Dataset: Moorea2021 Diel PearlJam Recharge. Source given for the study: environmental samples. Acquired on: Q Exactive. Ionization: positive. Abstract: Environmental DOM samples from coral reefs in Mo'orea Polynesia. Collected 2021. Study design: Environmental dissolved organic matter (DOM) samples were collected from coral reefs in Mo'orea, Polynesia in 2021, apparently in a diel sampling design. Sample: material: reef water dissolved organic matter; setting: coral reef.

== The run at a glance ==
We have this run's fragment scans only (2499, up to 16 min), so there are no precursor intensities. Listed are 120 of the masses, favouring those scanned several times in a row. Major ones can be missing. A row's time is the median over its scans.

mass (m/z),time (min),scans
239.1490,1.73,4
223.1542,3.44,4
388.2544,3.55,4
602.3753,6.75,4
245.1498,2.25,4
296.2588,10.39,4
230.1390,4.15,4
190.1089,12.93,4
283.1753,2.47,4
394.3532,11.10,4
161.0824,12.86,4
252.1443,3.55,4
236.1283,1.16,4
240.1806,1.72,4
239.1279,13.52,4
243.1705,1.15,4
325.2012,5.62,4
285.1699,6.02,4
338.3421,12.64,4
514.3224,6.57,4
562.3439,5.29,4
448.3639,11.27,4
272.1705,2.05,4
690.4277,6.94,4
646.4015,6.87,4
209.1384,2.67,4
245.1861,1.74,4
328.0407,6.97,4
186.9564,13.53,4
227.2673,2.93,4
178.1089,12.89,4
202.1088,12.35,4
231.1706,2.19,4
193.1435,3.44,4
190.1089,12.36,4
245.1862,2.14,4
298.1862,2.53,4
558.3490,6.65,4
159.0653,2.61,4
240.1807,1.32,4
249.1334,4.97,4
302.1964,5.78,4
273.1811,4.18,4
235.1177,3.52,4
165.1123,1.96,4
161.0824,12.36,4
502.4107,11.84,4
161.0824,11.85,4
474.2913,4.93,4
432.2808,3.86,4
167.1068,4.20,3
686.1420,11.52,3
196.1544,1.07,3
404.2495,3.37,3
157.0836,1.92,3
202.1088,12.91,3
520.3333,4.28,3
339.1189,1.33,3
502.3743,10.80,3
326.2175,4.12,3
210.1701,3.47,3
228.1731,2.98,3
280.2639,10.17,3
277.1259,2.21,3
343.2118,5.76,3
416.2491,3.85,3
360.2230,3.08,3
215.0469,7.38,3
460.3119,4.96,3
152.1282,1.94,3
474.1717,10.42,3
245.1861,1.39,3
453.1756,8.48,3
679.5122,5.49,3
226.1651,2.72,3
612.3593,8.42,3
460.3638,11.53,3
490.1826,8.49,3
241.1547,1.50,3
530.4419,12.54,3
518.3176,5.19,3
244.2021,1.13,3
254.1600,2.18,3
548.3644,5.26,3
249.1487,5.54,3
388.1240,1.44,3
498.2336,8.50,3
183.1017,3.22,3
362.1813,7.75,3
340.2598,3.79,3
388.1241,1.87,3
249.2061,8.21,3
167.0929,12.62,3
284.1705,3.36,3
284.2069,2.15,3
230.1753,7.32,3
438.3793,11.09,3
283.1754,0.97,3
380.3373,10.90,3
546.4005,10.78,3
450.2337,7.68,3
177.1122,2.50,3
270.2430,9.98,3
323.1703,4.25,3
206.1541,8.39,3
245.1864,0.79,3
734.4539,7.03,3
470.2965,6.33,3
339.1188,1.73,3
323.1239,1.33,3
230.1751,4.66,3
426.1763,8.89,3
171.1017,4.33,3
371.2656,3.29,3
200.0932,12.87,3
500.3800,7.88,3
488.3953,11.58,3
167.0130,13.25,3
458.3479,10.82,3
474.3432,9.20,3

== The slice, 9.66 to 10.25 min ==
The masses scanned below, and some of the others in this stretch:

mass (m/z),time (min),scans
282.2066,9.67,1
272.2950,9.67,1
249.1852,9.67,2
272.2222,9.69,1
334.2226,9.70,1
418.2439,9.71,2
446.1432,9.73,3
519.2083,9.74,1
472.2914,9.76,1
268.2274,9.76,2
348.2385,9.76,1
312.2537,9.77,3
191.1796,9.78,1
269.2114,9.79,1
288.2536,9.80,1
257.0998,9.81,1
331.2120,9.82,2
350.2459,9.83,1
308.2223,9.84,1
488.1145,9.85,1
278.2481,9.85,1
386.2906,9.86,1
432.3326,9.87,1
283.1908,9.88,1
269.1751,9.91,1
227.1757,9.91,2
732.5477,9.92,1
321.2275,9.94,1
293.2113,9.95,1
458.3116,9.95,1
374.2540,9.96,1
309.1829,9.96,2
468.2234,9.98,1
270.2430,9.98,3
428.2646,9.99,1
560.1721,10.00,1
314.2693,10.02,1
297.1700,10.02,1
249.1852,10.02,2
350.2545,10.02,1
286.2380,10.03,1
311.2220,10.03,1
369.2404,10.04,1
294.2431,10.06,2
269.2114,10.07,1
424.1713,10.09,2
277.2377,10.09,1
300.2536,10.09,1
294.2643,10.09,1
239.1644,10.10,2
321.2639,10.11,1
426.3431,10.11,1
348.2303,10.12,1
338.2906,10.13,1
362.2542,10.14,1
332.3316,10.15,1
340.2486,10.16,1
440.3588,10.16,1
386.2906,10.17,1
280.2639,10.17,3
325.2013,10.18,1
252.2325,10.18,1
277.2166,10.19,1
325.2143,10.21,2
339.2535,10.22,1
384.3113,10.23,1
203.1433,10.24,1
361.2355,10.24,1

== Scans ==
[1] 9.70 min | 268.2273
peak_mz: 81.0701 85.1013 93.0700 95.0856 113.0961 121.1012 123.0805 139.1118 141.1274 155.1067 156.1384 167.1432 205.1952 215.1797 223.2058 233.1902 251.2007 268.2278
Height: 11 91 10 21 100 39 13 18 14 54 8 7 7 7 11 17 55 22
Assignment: The ion is C16H30NO2+.
Peak formulas, by exact mass: 81.0701 C6H9+ (loss of C10H21NO2); 85.1013 C6H13+ (loss of C10H17NO2); 93.0700 C7H9+ (loss of C9H21NO2); 95.0856 C7H11+ (loss of C9H19NO2); 113.0961 C7H13O+ (loss of C9H17NO); 121.1012 C9H13+ (loss of C7H17NO2); 123.0805 C8H11O+ (loss of C8H19NO); 139.1118 C9H15O+ (loss of C7H15NO); 141.1274 C9H17O+ (loss of C7H13NO); 155.1067 C9H15O2+ (loss of C7H15N); 156.1384 C9H18NO+ (loss of C7H12O); 167.1432 C11H19O+ (loss of C5H11NO); 205.1952 C15H25+ (loss of CH5NO2); 215.1797 C16H23+ (loss of 2 H2O + NH3); 223.2058 C15H27O+ (loss of CH3NO); 233.1902 C16H25O+ (loss of H2O + NH3); 251.2007 C16H27O2+ (loss of NH3); 268.2278 C16H30NO2+ (precursor)

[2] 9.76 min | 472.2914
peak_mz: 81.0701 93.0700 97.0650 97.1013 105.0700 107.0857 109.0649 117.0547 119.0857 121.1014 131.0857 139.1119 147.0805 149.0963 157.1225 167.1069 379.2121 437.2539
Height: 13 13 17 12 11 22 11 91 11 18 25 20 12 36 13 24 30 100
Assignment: C24H42NO8+; most likely C24H38O8 as [M+NH4]+. No structure assigned.
Peak formulas, by exact mass: 81.0701 C6H9+; 93.0700 C7H9+; 97.0650 C6H9O+; 97.1013 C7H13+; 105.0700 C8H9+; 107.0857 C8H11+; 109.0649 C7H9O+; 117.0547 C5H9O3+; 119.0857 C9H11+; 121.1014 C9H13+; 131.0857 C10H11+; 139.1119 C9H15O+; 147.0805 C10H11O+; 149.0963 C10H13O+; 157.1225 C9H17O2+; 167.1069 C10H15O2+; 379.2121 C21H31O6+; 437.2539 C24H37O7+ (loss of H2O + NH3)

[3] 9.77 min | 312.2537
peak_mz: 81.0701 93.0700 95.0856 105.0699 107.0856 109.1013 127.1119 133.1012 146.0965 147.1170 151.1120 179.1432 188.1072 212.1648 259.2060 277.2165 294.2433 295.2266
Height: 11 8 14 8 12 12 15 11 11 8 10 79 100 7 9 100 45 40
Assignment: The ion is C18H34NO3+.
Peak formulas, by exact mass: 81.0701 C6H9+; 93.0700 C7H9+; 95.0856 C7H11+; 105.0699 C8H9+; 107.0856 C8H11+; 109.1013 C8H13+; 127.1119 C8H15O+ (loss of C10H19NO2); 133.1012 C10H13+; 147.1170 C11H15+; 151.1120 C10H15O+ (loss of C8H19NO2); 179.1432 C12H19O+ (loss of C6H15NO2); 212.1648 C12H22NO2+ (loss of C6H12O); 259.2060 C18H27O+ (loss of 2 H2O + NH3); 277.2165 C18H29O2+ (loss of H2O + NH3); 294.2433 C18H32NO2+ (loss of H2O); 295.2266 C18H31O3+ (loss of NH3)

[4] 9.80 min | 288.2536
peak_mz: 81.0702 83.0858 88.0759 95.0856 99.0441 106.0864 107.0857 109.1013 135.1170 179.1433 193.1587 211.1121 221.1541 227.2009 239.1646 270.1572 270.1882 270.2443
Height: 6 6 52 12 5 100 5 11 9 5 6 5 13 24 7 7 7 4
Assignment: C16H34NO3+; most likely C16H33NO3 as [M+H]+. No structure assigned.
Candidates for C16H33NO3 [M+H]+, with the chance of each: Lauryl diethanolamide, CCCCCCCCCCCC(=O)N(CCO)CCO, p=0.48; other, p=0.52
Peak formulas, by exact mass: 81.0702 C6H9+; 83.0858 C6H11+; 88.0759 C4H10NO+; 95.0856 C7H11+; 99.0441 C5H7O2+; 106.0864 C4H12NO2+ (loss of C12H22O); 107.0857 C8H11+; 109.1013 C8H13+; 135.1170 C10H15+; 193.1587 C13H21O+; 227.2009 C14H27O2+ (loss of C2H7NO)

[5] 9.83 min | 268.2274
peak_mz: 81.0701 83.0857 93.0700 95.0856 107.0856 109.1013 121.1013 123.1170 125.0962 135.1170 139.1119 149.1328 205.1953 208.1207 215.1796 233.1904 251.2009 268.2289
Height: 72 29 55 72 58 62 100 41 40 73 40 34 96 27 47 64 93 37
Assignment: The ion is C16H30NO2+.
Peak formulas, by exact mass: 81.0701 C6H9+ (loss of C10H21NO2); 83.0857 C6H11+ (loss of C10H19NO2); 93.0700 C7H9+ (loss of C9H21NO2); 95.0856 C7H11+ (loss of C9H19NO2); 107.0856 C8H11+ (loss of C8H19NO2); 109.1013 C8H13+ (loss of C8H17NO2); 121.1013 C9H13+ (loss of C7H17NO2); 123.1170 C9H15+ (loss of C7H15NO2); 125.0962 C8H13O+ (loss of C8H17NO); 135.1170 C10H15+ (loss of C6H15NO2); 139.1119 C9H15O+ (loss of C7H15NO); 149.1328 C11H17+ (loss of C5H13NO2); 205.1953 C15H25+ (loss of CH5NO2); 215.1796 C16H23+ (loss of 2 H2O + NH3); 233.1904 C16H25O+ (loss of H2O + NH3); 251.2009 C16H27O2+ (loss of NH3); 268.2289 C16H30NO2+ (precursor)

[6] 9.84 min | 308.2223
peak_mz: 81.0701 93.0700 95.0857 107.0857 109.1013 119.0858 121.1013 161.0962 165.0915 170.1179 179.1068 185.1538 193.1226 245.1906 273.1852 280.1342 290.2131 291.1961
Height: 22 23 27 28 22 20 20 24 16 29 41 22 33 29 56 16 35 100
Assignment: The ion is C18H30NO3+.
Peak formulas, by exact mass: 81.0701 C6H9+; 93.0700 C7H9+; 95.0857 C7H11+; 107.0857 C8H11+; 109.1013 C8H13+ (loss of C10H17NO3); 119.0858 C9H11+ (loss of C9H19NO3); 121.1013 C9H13+ (loss of C9H17NO3); 161.0962 C11H13O+ (loss of C7H17NO2); 165.0915 C10H13O2+ (loss of C8H17NO); 170.1179 C9H16NO2+ (loss of C9H14O); 179.1068 C11H15O2+ (loss of C7H15NO); 185.1538 C11H21O2+ (loss of C7H9NO); 193.1226 C12H17O2+ (loss of C6H13NO); 245.1906 C17H25O+ (loss of CH5NO2); 273.1852 C18H25O2+ (loss of H2O + NH3); 291.1961 C18H27O3+ (loss of NH3)

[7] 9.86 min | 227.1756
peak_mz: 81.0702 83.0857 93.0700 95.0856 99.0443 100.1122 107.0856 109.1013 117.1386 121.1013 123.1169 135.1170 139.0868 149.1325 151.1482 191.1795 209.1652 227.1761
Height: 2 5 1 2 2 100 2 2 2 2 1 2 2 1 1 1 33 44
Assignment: The ion is C12H23N2O2+.
Peak formulas, by exact mass: 83.0857 C6H11+ (loss of C6H12N2O2); 100.1122 C6H14N+ (loss of C6H9NO2); 209.1652 C12H21N2O+ (loss of H2O); 227.1761 C12H23N2O2+ (precursor)

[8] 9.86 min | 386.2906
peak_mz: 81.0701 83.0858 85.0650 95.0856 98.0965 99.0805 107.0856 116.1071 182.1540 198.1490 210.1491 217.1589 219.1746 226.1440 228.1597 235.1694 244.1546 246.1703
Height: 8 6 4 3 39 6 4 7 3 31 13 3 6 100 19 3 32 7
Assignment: C21H40NO5+; most likely C21H39NO5 as [M+H]+. No structure assigned.
Peak formulas, by exact mass: 81.0701 C6H9+; 83.0858 C6H11+; 98.0965 C6H12N+; 99.0805 C6H11O+; 116.1071 C6H14NO+; 198.1490 C11H20NO2+ (loss of C10H20O3); 210.1491 C12H20NO2+ (loss of C9H20O3); 226.1440 C12H20NO3+ (loss of C9H20O2); 228.1597 C12H22NO3+ (loss of C9H18O2); 244.1546 C12H22NO4+ (loss of C9H18O); 246.1703 C12H24NO4+ (loss of C9H16O)

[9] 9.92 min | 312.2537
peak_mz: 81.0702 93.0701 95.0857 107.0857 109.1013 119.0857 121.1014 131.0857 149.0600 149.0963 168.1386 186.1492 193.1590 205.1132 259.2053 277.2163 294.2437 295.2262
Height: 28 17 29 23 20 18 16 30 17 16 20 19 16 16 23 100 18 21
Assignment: The ion is C18H34NO3+.
Peak formulas, by exact mass: 81.0702 C6H9+; 93.0701 C7H9+; 95.0857 C7H11+; 107.0857 C8H11+; 109.1013 C8H13+; 119.0857 C9H11+; 121.1014 C9H13+ (loss of C9H21NO3); 131.0857 C10H11+; 149.0600 C9H9O2+; 149.0963 C10H13O+; 168.1386 C10H18NO+ (loss of C8H16O2); 186.1492 C10H20NO2+ (loss of C8H14O); 193.1590 C13H21O+ (loss of C5H13NO2); 259.2053 C18H27O+ (loss of 2 H2O + NH3); 277.2163 C18H29O2+ (loss of H2O + NH3); 294.2437 C18H32NO2+ (loss of H2O); 295.2262 C18H31O3+ (loss of NH3)

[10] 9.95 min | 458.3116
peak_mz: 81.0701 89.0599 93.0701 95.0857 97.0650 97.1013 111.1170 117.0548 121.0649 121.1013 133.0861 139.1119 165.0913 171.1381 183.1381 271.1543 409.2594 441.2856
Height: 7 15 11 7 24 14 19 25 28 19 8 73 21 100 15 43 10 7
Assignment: C24H44NO7+; most likely C24H40O7 as [M+NH4]+. No structure assigned.
Peak formulas, by exact mass: 81.0701 C6H9+; 93.0701 C7H9+; 95.0857 C7H11+; 97.0650 C6H9O+; 97.1013 C7H13+; 111.1170 C8H15+; 117.0548 C5H9O3+; 121.0649 C8H9O+; 121.1013 C9H13+; 139.1119 C9H15O+; 165.0913 C10H13O2+; 171.1381 C10H19O2+; 183.1381 C11H19O2+; 271.1543 C14H23O5+ (loss of C10H21NO2); 409.2594 C23H37O6+; 441.2856 C24H41O7+ (loss of NH3)

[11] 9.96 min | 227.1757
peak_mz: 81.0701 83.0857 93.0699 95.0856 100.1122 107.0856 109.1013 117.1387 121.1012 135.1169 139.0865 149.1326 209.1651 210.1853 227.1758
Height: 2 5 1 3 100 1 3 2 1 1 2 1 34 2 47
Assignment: The ion is C12H23N2O2+.
Peak formulas, by exact mass: 83.0857 C6H11+ (loss of C6H12N2O2); 100.1122 C6H14N+ (loss of C6H9NO2); 209.1651 C12H21N2O+ (loss of H2O); 227.1758 C12H23N2O2+ (precursor)

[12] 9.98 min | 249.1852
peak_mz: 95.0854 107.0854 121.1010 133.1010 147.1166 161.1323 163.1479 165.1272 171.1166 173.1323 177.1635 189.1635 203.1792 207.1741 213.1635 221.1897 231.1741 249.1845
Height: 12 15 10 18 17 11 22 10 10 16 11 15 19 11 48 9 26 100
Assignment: The ion is C16H25O2+.
Peak formulas, by exact mass: 95.0854 C7H11+ (loss of C9H14O2); 107.0854 C8H11+ (loss of C8H14O2); 121.1010 C9H13+ (loss of C7H12O2); 133.1010 C10H13+ (loss of C6H12O2); 147.1166 C11H15+ (loss of C5H10O2); 161.1323 C12H17+ (loss of C4H8O2); 163.1479 C12H19+ (loss of C4H6O2); 165.1272 C11H17O+ (loss of C5H8O); 171.1166 C13H15+; 173.1323 C13H17+ (loss of C3H8O2); 177.1635 C13H21+ (loss of C3H4O2); 189.1635 C14H21+ (loss of C2H4O2); 203.1792 C15H23+ (loss of CH2O2); 207.1741 C14H23O+ (loss of C2H2O); 213.1635 C16H21+ (loss of 2 H2O); 221.1897 C15H25O+ (loss of CO); 231.1741 C16H23O+ (loss of H2O); 249.1845 C16H25O2+ (precursor)

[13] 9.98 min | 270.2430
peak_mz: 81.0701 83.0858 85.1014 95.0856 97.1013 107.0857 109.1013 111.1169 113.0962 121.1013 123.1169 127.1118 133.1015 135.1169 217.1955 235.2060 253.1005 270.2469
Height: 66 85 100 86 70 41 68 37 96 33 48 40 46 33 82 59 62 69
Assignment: The ion is C16H32NO2+.
Peak formulas, by exact mass: 81.0701 C6H9+ (loss of C10H23NO2); 83.0858 C6H11+ (loss of C10H21NO2); 85.1014 C6H13+ (loss of C10H19NO2); 95.0856 C7H11+ (loss of C9H21NO2); 97.1013 C7H13+ (loss of C9H19NO2); 107.0857 C8H11+; 109.1013 C8H13+ (loss of C8H19NO2); 111.1169 C8H15+ (loss of C8H17NO2); 113.0962 C7H13O+ (loss of C9H19NO); 121.1013 C9H13+; 123.1169 C9H15+ (loss of C7H17NO2); 127.1118 C8H15O+ (loss of C8H17NO); 133.1015 C10H13+; 135.1169 C10H15+; 217.1955 C16H25+ (loss of 2 H2O + NH3); 235.2060 C16H27O+ (loss of H2O + NH3)

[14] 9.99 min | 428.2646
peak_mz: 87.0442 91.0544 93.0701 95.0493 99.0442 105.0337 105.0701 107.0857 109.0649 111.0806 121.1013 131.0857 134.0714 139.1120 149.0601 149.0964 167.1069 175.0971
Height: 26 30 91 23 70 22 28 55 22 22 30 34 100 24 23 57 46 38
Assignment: Tentative composition C22H38NO7+.
Peak formulas, by exact mass: 87.0442 C4H7O2+; 91.0544 C7H7+; 93.0701 C7H9+; 95.0493 C6H7O+; 99.0442 C5H7O2+; 105.0337 C7H5O+; 105.0701 C8H9+; 107.0857 C8H11+; 109.0649 C7H9O+; 111.0806 C7H11O+; 121.1013 C9H13+; 131.0857 C10H11+; 139.1120 C9H15O+; 149.0601 C9H9O2+; 149.0964 C10H13O+; 167.1069 C10H15O2+; 175.0971 C8H15O4+

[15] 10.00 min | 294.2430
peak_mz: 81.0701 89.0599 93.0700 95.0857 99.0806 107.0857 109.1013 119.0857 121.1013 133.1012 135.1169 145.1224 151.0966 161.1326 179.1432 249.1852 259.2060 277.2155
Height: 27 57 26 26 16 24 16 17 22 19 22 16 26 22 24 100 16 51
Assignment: The ion is C18H32NO2+.
Peak formulas, by exact mass: 81.0701 C6H9+; 93.0700 C7H9+; 95.0857 C7H11+ (loss of C11H21NO2); 99.0806 C6H11O+ (loss of C12H21NO); 107.0857 C8H11+ (loss of C10H21NO2); 109.1013 C8H13+ (loss of C10H19NO2); 119.0857 C9H11+ (loss of C9H21NO2); 121.1013 C9H13+ (loss of C9H19NO2); 133.1012 C10H13+ (loss of C8H19NO2); 135.1169 C10H15+ (loss of C8H17NO2); 145.1224 C8H17O2+ (loss of C10H15N); 161.1326 C12H17+ (loss of C6H15NO2); 179.1432 C12H19O+ (loss of C6H13NO); 249.1852 C16H25O2+ (loss of C2H7N); 259.2060 C18H27O+ (loss of H2O + NH3)

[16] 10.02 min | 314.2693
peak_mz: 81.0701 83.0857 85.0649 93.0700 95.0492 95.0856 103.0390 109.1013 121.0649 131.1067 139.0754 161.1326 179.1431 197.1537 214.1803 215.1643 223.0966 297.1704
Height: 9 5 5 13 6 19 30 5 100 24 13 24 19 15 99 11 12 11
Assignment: The ion is C18H36NO3+.
Peak formulas, by exact mass: 81.0701 C6H9+; 83.0857 C6H11+; 85.0649 C5H9O+; 93.0700 C7H9+; 95.0492 C6H7O+; 95.0856 C7H11+; 103.0390 C4H7O3+; 109.1013 C8H13+; 121.0649 C8H9O+; 131.1067 C7H15O2+ (loss of C11H21NO); 139.0754 C8H11O2+; 161.1326 C12H17+; 197.1537 C12H21O2+ (loss of C6H15NO); 214.1803 C12H24NO2+ (loss of C6H12O); 215.1643 C12H23O3+ (loss of C6H13N)

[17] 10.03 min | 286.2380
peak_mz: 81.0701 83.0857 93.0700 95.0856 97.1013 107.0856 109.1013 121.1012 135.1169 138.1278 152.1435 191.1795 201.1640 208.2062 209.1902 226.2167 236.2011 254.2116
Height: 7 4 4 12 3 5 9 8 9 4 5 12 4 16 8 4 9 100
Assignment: The ion is C16H32NO3+.
Peak formulas, by exact mass: 81.0701 C6H9+; 83.0857 C6H11+; 95.0856 C7H11+ (loss of C9H21NO3); 107.0856 C8H11+; 109.1013 C8H13+ (loss of C8H19NO3); 121.1012 C9H13+; 135.1169 C10H15+; 152.1435 C10H18N+ (loss of C6H14O3); 191.1795 C14H23+; 208.2062 C14H26N+ (loss of C2H6O3); 209.1902 C14H25O+ (loss of C2H7NO2); 236.2011 C15H26NO+; 254.2116 C15H28NO2+ (loss of CH4O)

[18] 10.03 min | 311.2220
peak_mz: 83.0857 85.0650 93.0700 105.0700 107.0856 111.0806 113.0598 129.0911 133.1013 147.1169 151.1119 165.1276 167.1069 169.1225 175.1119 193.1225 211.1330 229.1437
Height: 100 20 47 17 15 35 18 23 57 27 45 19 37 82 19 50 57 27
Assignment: The ion is C18H31O4+.
Peak formulas, by exact mass: 83.0857 C6H11+; 85.0650 C5H9O+; 93.0700 C7H9+; 105.0700 C8H9+; 107.0856 C8H11+; 111.0806 C7H11O+; 113.0598 C6H9O2+ (loss of C12H22O2); 129.0911 C7H13O2+ (loss of C11H18O2); 133.1013 C10H13+ (loss of C8H18O4); 147.1169 C11H15+ (loss of C7H16O4); 151.1119 C10H15O+ (loss of C8H16O3); 165.1276 C11H17O+ (loss of C7H14O3); 167.1069 C10H15O2+ (loss of C8H16O2); 169.1225 C10H17O2+ (loss of C8H14O2); 193.1225 C12H17O2+ (loss of C6H14O2); 211.1330 C12H19O3+ (loss of C6H12O); 229.1437 C12H21O4+ (loss of C6H10)

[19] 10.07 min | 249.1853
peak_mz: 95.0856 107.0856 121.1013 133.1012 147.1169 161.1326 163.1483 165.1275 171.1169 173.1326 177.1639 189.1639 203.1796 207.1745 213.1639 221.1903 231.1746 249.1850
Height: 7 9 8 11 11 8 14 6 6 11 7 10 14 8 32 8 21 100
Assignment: The ion is C16H25O2+.
Peak formulas, by exact mass: 95.0856 C7H11+ (loss of C9H14O2); 107.0856 C8H11+ (loss of C8H14O2); 121.1013 C9H13+ (loss of C7H12O2); 133.1012 C10H13+ (loss of C6H12O2); 147.1169 C11H15+ (loss of C5H10O2); 161.1326 C12H17+ (loss of C4H8O2); 163.1483 C12H19+ (loss of C4H6O2); 165.1275 C11H17O+ (loss of C5H8O); 171.1169 C13H15+; 173.1326 C13H17+ (loss of C3H8O2); 177.1639 C13H21+ (loss of C3H4O2); 189.1639 C14H21+ (loss of C2H4O2); 203.1796 C15H23+ (loss of CH2O2); 207.1745 C14H23O+ (loss of C2H2O); 213.1639 C16H21+ (loss of 2 H2O); 221.1903 C15H25O+ (loss of CO); 231.1746 C16H23O+ (loss of H2O); 249.1850 C16H25O2+ (precursor)

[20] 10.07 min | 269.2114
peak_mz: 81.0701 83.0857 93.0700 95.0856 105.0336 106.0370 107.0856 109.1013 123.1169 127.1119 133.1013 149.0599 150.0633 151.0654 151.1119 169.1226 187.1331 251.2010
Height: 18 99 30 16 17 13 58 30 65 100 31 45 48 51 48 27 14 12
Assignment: The ion is C16H29O3+.
Peak formulas, by exact mass: 81.0701 C6H9+ (loss of C10H20O3); 83.0857 C6H11+ (loss of C10H18O3); 93.0700 C7H9+ (loss of C9H20O3); 95.0856 C7H11+ (loss of C9H18O3); 105.0336 C7H5O+; 107.0856 C8H11+ (loss of C8H18O3); 109.1013 C8H13+ (loss of C8H16O3); 123.1169 C9H15+ (loss of C7H14O3); 127.1119 C8H15O+ (loss of C8H14O2); 133.1013 C10H13+; 151.1119 C10H15O+ (loss of C6H14O2); 169.1226 C10H17O2+ (loss of C6H12O); 187.1331 C10H19O3+ (loss of C6H10); 251.2010 C16H27O2+ (loss of H2O)

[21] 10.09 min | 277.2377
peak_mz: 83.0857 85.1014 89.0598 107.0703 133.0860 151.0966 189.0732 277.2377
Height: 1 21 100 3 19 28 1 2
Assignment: The ion is C15H33O4+. Class: Organooxygen compounds.
Peak formulas, by exact mass: 85.1014 C6H13+ (loss of C9H20O4); 151.0966 C6H15O4+ (loss of C9H18); 277.2377 C15H33O4+ (precursor)

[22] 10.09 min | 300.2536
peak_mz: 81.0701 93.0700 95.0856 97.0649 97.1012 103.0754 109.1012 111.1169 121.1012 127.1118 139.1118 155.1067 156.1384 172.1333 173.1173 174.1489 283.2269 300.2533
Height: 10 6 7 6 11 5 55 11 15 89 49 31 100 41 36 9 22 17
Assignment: The ion is C17H34NO3+.
Peak formulas, by exact mass: 81.0701 C6H9+; 93.0700 C7H9+; 95.0856 C7H11+; 97.0649 C6H9O+; 97.1012 C7H13+; 103.0754 C5H11O2+ (loss of C12H23NO); 109.1012 C8H13+ (loss of C9H21NO3); 111.1169 C8H15+ (loss of C9H19NO3); 121.1012 C9H13+; 127.1118 C8H15O+ (loss of C9H19NO2); 139.1118 C9H15O+ (loss of C8H19NO2); 155.1067 C9H15O2+ (loss of C8H19NO); 156.1384 C9H18NO+ (loss of C8H16O2); 172.1333 C9H18NO2+ (loss of C8H16O); 173.1173 C9H17O3+ (loss of C8H17N); 174.1489 C9H20NO2+ (loss of C8H14O); 283.2269 C17H31O3+ (loss of NH3); 300.2533 C17H34NO3+ (precursor)

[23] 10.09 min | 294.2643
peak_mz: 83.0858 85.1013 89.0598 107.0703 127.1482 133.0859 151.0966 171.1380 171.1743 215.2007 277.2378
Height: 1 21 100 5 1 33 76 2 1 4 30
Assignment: C15H36NO4+; most likely C15H32O4 as [M+NH4]+. No structure assigned. Class: Organooxygen compounds.
Candidates for C15H32O4 [M+NH4]+, with the chance of each: 2-[2-(2-nonoxyethoxy)ethoxy]ethanol, CCCCCCCCCOCCOCCOCCO, p=0.45; 2-[2-[2-(7-methyloctoxy)ethoxy]ethoxy]ethanol, CC(C)CCCCCCOCCOCCOCCO, p=0.04; other, p=0.51
Peak formulas, by exact mass: 85.1013 C6H13+; 107.0703 C4H11O3+ (loss of C11H25NO); 151.0966 C6H15O4+ (loss of C9H21N); 277.2378 C15H33O4+ (loss of NH3)

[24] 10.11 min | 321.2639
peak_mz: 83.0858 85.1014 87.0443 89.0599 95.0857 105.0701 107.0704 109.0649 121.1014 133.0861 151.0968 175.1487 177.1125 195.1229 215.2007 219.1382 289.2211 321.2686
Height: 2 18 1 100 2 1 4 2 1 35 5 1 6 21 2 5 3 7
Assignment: C17H37O5+; most likely C17H36O5 as [M+H]+. No structure assigned. Class: Organooxygen compounds.
Candidates for C17H36O5 [M+H]+, with the chance of each: 2-[2-[2-(2-nonoxyethoxy)ethoxy]ethoxy]ethanol, CCCCCCCCCOCCOCCOCCOCCO, p=0.49; 2-[2-[2-[2-(7-methyloctoxy)ethoxy]ethoxy]ethoxy]ethanol, CC(C)CCCCCCOCCOCCOCCOCCO, p=0.04; 2-[2-[2-[2-(2-methyloctoxy)ethoxy]ethoxy]ethoxy]ethanol, CCCCCCC(C)COCCOCCOCCOCCO, p=0.04; 2-[2-[2-[2-(3-methyloctoxy)ethoxy]ethoxy]ethoxy]ethanol, CCCCCC(C)CCOCCOCCOCCOCCO, p=0.04; 2-[2-[2-[2-(6-methyloctoxy)ethoxy]ethoxy]ethoxy]ethanol, CCC(C)CCCCCOCCOCCOCCOCCO, p=0.03; other, p=0.36
Peak formulas, by exact mass: 85.1014 C6H13+; 107.0704 C4H11O3+; 151.0968 C6H15O4+ (loss of C11H22O); 195.1229 C8H19O5+ (loss of C9H18)

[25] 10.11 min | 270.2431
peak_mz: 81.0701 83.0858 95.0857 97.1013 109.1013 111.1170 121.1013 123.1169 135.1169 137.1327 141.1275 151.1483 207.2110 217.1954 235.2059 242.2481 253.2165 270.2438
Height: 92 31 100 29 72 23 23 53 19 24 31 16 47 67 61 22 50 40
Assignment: The ion is C16H32NO2+.
Peak formulas, by exact mass: 81.0701 C6H9+ (loss of C10H23NO2); 83.0858 C6H11+ (loss of C10H21NO2); 95.0857 C7H11+ (loss of C9H21NO2); 97.1013 C7H13+ (loss of C9H19NO2); 109.1013 C8H13+ (loss of C8H19NO2); 111.1170 C8H15+ (loss of C8H17NO2); 121.1013 C9H13+; 123.1169 C9H15+ (loss of C7H17NO2); 135.1169 C10H15+; 137.1327 C10H17+ (loss of C6H15NO2); 141.1275 C9H17O+ (loss of C7H15NO); 151.1483 C11H19+ (loss of C5H13NO2); 207.2110 C15H27+ (loss of CH5NO2); 217.1954 C16H25+ (loss of 2 H2O + NH3); 235.2059 C16H27O+ (loss of H2O + NH3); 242.2481 C15H32NO+ (loss of CO); 253.2165 C16H29O2+ (loss of NH3); 270.2438 C16H32NO2+ (precursor)

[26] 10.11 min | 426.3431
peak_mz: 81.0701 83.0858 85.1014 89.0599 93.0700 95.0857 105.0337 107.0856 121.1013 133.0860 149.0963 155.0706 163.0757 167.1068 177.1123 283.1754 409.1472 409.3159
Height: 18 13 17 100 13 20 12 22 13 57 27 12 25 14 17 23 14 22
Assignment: C21H48NO7+; most likely C21H44O7 as [M+NH4]+. No structure assigned. Class: Organooxygen compounds.
Candidates for C21H44O7 [M+NH4]+, with the chance of each: CCCCCCCCCOCCOCCOCCOCCOCCOCCO, p=0.18; other, p=0.82
Peak formulas, by exact mass: 81.0701 C6H9+; 83.0858 C6H11+; 85.1014 C6H13+; 89.0599 C4H9O2+; 93.0700 C7H9+; 95.0857 C7H11+; 105.0337 C7H5O+; 107.0856 C8H11+; 121.1013 C9H13+; 133.0860 C6H13O3+; 149.0963 C10H13O+; 155.0706 C8H11O3+; 163.0757 C10H11O2+; 167.1068 C10H15O2+; 177.1123 C8H17O4+; 283.1754 C12H27O7+ (loss of C9H21N); 409.3159 C21H45O7+ (loss of NH3)

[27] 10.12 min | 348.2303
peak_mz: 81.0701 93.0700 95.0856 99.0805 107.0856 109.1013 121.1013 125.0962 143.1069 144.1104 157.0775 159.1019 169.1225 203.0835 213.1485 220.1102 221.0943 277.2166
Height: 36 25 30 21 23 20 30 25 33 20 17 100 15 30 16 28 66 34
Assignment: By mass alone: 169.1225 C10H17O2+, 159.1019 C8H15O3+, 143.1069 C8H15O2+, 125.0962 C8H13O+, 121.1013 C9H13+, 109.1013 C8H13+, 107.0856 C8H11+, 99.0805 C6H11O+, 95.0856 C7H11+, 93.0700 C7H9+, 81.0701 C6H9+. Formula candidates: C17H35NO4P+, score 0.11.

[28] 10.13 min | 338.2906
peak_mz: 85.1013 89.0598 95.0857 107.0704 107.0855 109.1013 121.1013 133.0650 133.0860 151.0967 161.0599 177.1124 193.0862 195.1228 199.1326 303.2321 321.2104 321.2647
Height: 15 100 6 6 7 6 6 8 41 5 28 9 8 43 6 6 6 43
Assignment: Elutes with scan 24, and the two masses fit one molecule, C17H36O5, as [M+H]+ there and [M+NH4]+ here. The ion is then C17H40NO5+.
Candidates for C17H36O5 [M+NH4]+, with the chance of each: 2-[2-[2-(2-nonoxyethoxy)ethoxy]ethoxy]ethanol, CCCCCCCCCOCCOCCOCCOCCO, p=0.34; 2-[2-[2-[2-(7-methyloctoxy)ethoxy]ethoxy]ethoxy]ethanol, CC(C)CCCCCCOCCOCCOCCOCCO, p=0.06; other, p=0.60
Peak formulas, by exact mass: 85.1013 C6H13+; 95.0857 C7H11+; 107.0704 C4H11O3+; 107.0855 C8H11+; 109.1013 C8H13+; 121.1013 C9H13+; 151.0967 C6H15O4+ (loss of C11H25NO); 195.1228 C8H19O5+ (loss of C9H21N); 321.2647 C17H37O5+ (loss of NH3)

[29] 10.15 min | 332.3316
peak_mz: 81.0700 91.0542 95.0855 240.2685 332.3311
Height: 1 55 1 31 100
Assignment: [M]+ of C23H42N: Benzyl-dimethyl-tetradecylammonium, CCCCCCCCCCCCCC[N+](C)(C)Cc1ccccc1, or an isomer much like it. Class: Benzene and substituted derivatives.
Peak formulas, by exact mass: 91.0542 C7H7+; 240.2685 C16H34N+ (loss of C7H8); 332.3311 C23H42N+ (precursor)

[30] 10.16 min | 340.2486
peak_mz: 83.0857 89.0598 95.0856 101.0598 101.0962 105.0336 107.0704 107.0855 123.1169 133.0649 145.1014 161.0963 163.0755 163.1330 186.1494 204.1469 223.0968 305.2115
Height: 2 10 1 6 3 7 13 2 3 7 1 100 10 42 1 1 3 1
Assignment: The ion is C19H34NO4+.
Peak formulas, by exact mass: 101.0598 C5H9O2+; 105.0336 C7H5O+; 107.0704 C4H11O3+; 133.0649 C9H9O+; 161.0963 C11H13O+; 163.0755 C10H11O2+; 163.1330 C8H19O3+ (loss of C11H15NO)

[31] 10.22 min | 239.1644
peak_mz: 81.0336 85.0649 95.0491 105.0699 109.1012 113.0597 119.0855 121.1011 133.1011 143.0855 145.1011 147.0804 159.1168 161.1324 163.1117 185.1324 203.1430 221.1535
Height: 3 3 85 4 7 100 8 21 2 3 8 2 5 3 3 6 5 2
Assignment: The ion is C14H23O3+.
Peak formulas, by exact mass: 95.0491 C6H7O+ (loss of C8H16O2); 109.1012 C8H13+ (loss of C6H10O3); 113.0597 C6H9O2+ (loss of C8H14O); 119.0855 C9H11+ (loss of C5H12O3); 121.1011 C9H13+ (loss of C5H10O3); 145.1011 C11H13+; 159.1168 C12H15+; 185.1324 C14H17+ (loss of 3 H2O); 203.1430 C14H19O+ (loss of 2 H2O)

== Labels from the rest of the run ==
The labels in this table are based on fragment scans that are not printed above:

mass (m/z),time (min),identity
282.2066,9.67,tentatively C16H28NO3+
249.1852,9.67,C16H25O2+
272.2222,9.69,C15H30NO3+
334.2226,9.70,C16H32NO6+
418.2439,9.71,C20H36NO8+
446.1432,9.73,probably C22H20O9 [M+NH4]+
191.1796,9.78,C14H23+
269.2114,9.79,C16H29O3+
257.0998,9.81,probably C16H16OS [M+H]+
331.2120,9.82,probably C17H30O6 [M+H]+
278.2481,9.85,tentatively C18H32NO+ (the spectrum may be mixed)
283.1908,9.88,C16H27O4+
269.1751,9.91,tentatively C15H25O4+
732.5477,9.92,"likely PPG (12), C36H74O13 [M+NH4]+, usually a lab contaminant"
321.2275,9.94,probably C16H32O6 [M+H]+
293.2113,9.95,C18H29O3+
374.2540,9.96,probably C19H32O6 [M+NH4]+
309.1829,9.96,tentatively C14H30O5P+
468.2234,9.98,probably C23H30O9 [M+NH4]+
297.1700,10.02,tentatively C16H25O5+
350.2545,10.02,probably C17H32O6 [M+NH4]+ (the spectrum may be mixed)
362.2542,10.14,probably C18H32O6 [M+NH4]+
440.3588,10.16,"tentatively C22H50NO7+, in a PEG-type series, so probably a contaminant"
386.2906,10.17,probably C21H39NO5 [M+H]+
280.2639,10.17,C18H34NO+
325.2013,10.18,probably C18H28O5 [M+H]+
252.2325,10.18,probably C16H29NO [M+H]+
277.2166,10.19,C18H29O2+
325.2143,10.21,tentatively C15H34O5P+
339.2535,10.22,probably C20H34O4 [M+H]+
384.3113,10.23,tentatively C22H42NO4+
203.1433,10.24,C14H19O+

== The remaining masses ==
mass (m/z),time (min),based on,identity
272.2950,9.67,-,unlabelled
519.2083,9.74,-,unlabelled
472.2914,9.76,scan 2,probably C24H38O8 [M+NH4]+
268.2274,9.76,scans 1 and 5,C16H30NO2+
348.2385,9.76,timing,probably [M+NH4]+ of the molecule that gives 331.2120 (C17H30O6)
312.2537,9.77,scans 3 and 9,C18H34NO3+
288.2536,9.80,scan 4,probably C16H33NO3 [M+H]+
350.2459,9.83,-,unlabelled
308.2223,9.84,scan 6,C18H30NO3+
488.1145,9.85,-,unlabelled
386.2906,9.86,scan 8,probably C21H39NO5 [M+H]+
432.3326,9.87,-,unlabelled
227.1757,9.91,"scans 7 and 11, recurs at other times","C12H23N2O2+ (perhaps background, or a peak's tail)"
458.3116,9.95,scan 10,probably C24H40O7 [M+NH4]+
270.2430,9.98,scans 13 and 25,C16H32NO2+
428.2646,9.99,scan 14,tentatively C22H38NO7+
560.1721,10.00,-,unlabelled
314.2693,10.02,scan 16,C18H36NO3+
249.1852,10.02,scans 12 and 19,C16H25O2+
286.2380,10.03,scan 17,C16H32NO3+
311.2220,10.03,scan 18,C18H31O4+
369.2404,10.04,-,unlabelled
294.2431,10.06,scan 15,C18H32NO2+
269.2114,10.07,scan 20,C16H29O3+
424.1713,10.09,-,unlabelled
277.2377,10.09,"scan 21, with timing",probably [M+H]+ of the molecule that gives 294.2643 (C15H32O4)
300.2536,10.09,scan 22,C17H34NO3+
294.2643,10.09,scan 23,probably C15H32O4 [M+NH4]+
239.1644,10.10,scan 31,C14H23O3+
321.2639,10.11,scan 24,probably C17H36O5 [M+H]+
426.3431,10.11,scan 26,probably C21H44O7 [M+NH4]+
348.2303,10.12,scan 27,unlabelled
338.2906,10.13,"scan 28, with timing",probably [M+NH4]+ of the molecule that gives 321.2639 (C17H36O5)
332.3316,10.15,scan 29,"Benzyl-dimethyl-tetradecylammonium or an isomer, C23H42N [M]+, usually a lab contaminant"
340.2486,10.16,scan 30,C19H34NO4+
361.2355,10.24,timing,probably [M+Na]+ of the molecule that gives 339.2535 (C20H34O4)

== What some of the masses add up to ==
- At 9.82 min, 2 masses probably come from one molecule, C17H30O6: 331.2120 [M+H]+ and 348.2385 [M+NH4]+.
- At 10.09 min, 2 masses probably come from one molecule, C15H32O4: 294.2643 [M+NH4]+ and 277.2377 [M+H]+.
- At 10.11 min, 2 masses probably come from one molecule, C17H36O5: 321.2639 [M+H]+ and 338.2906 [M+NH4]+.
- At 10.22 min, 2 masses probably come from one molecule, C20H34O4: 339.2535 [M+H]+ and 361.2355 [M+Na]+.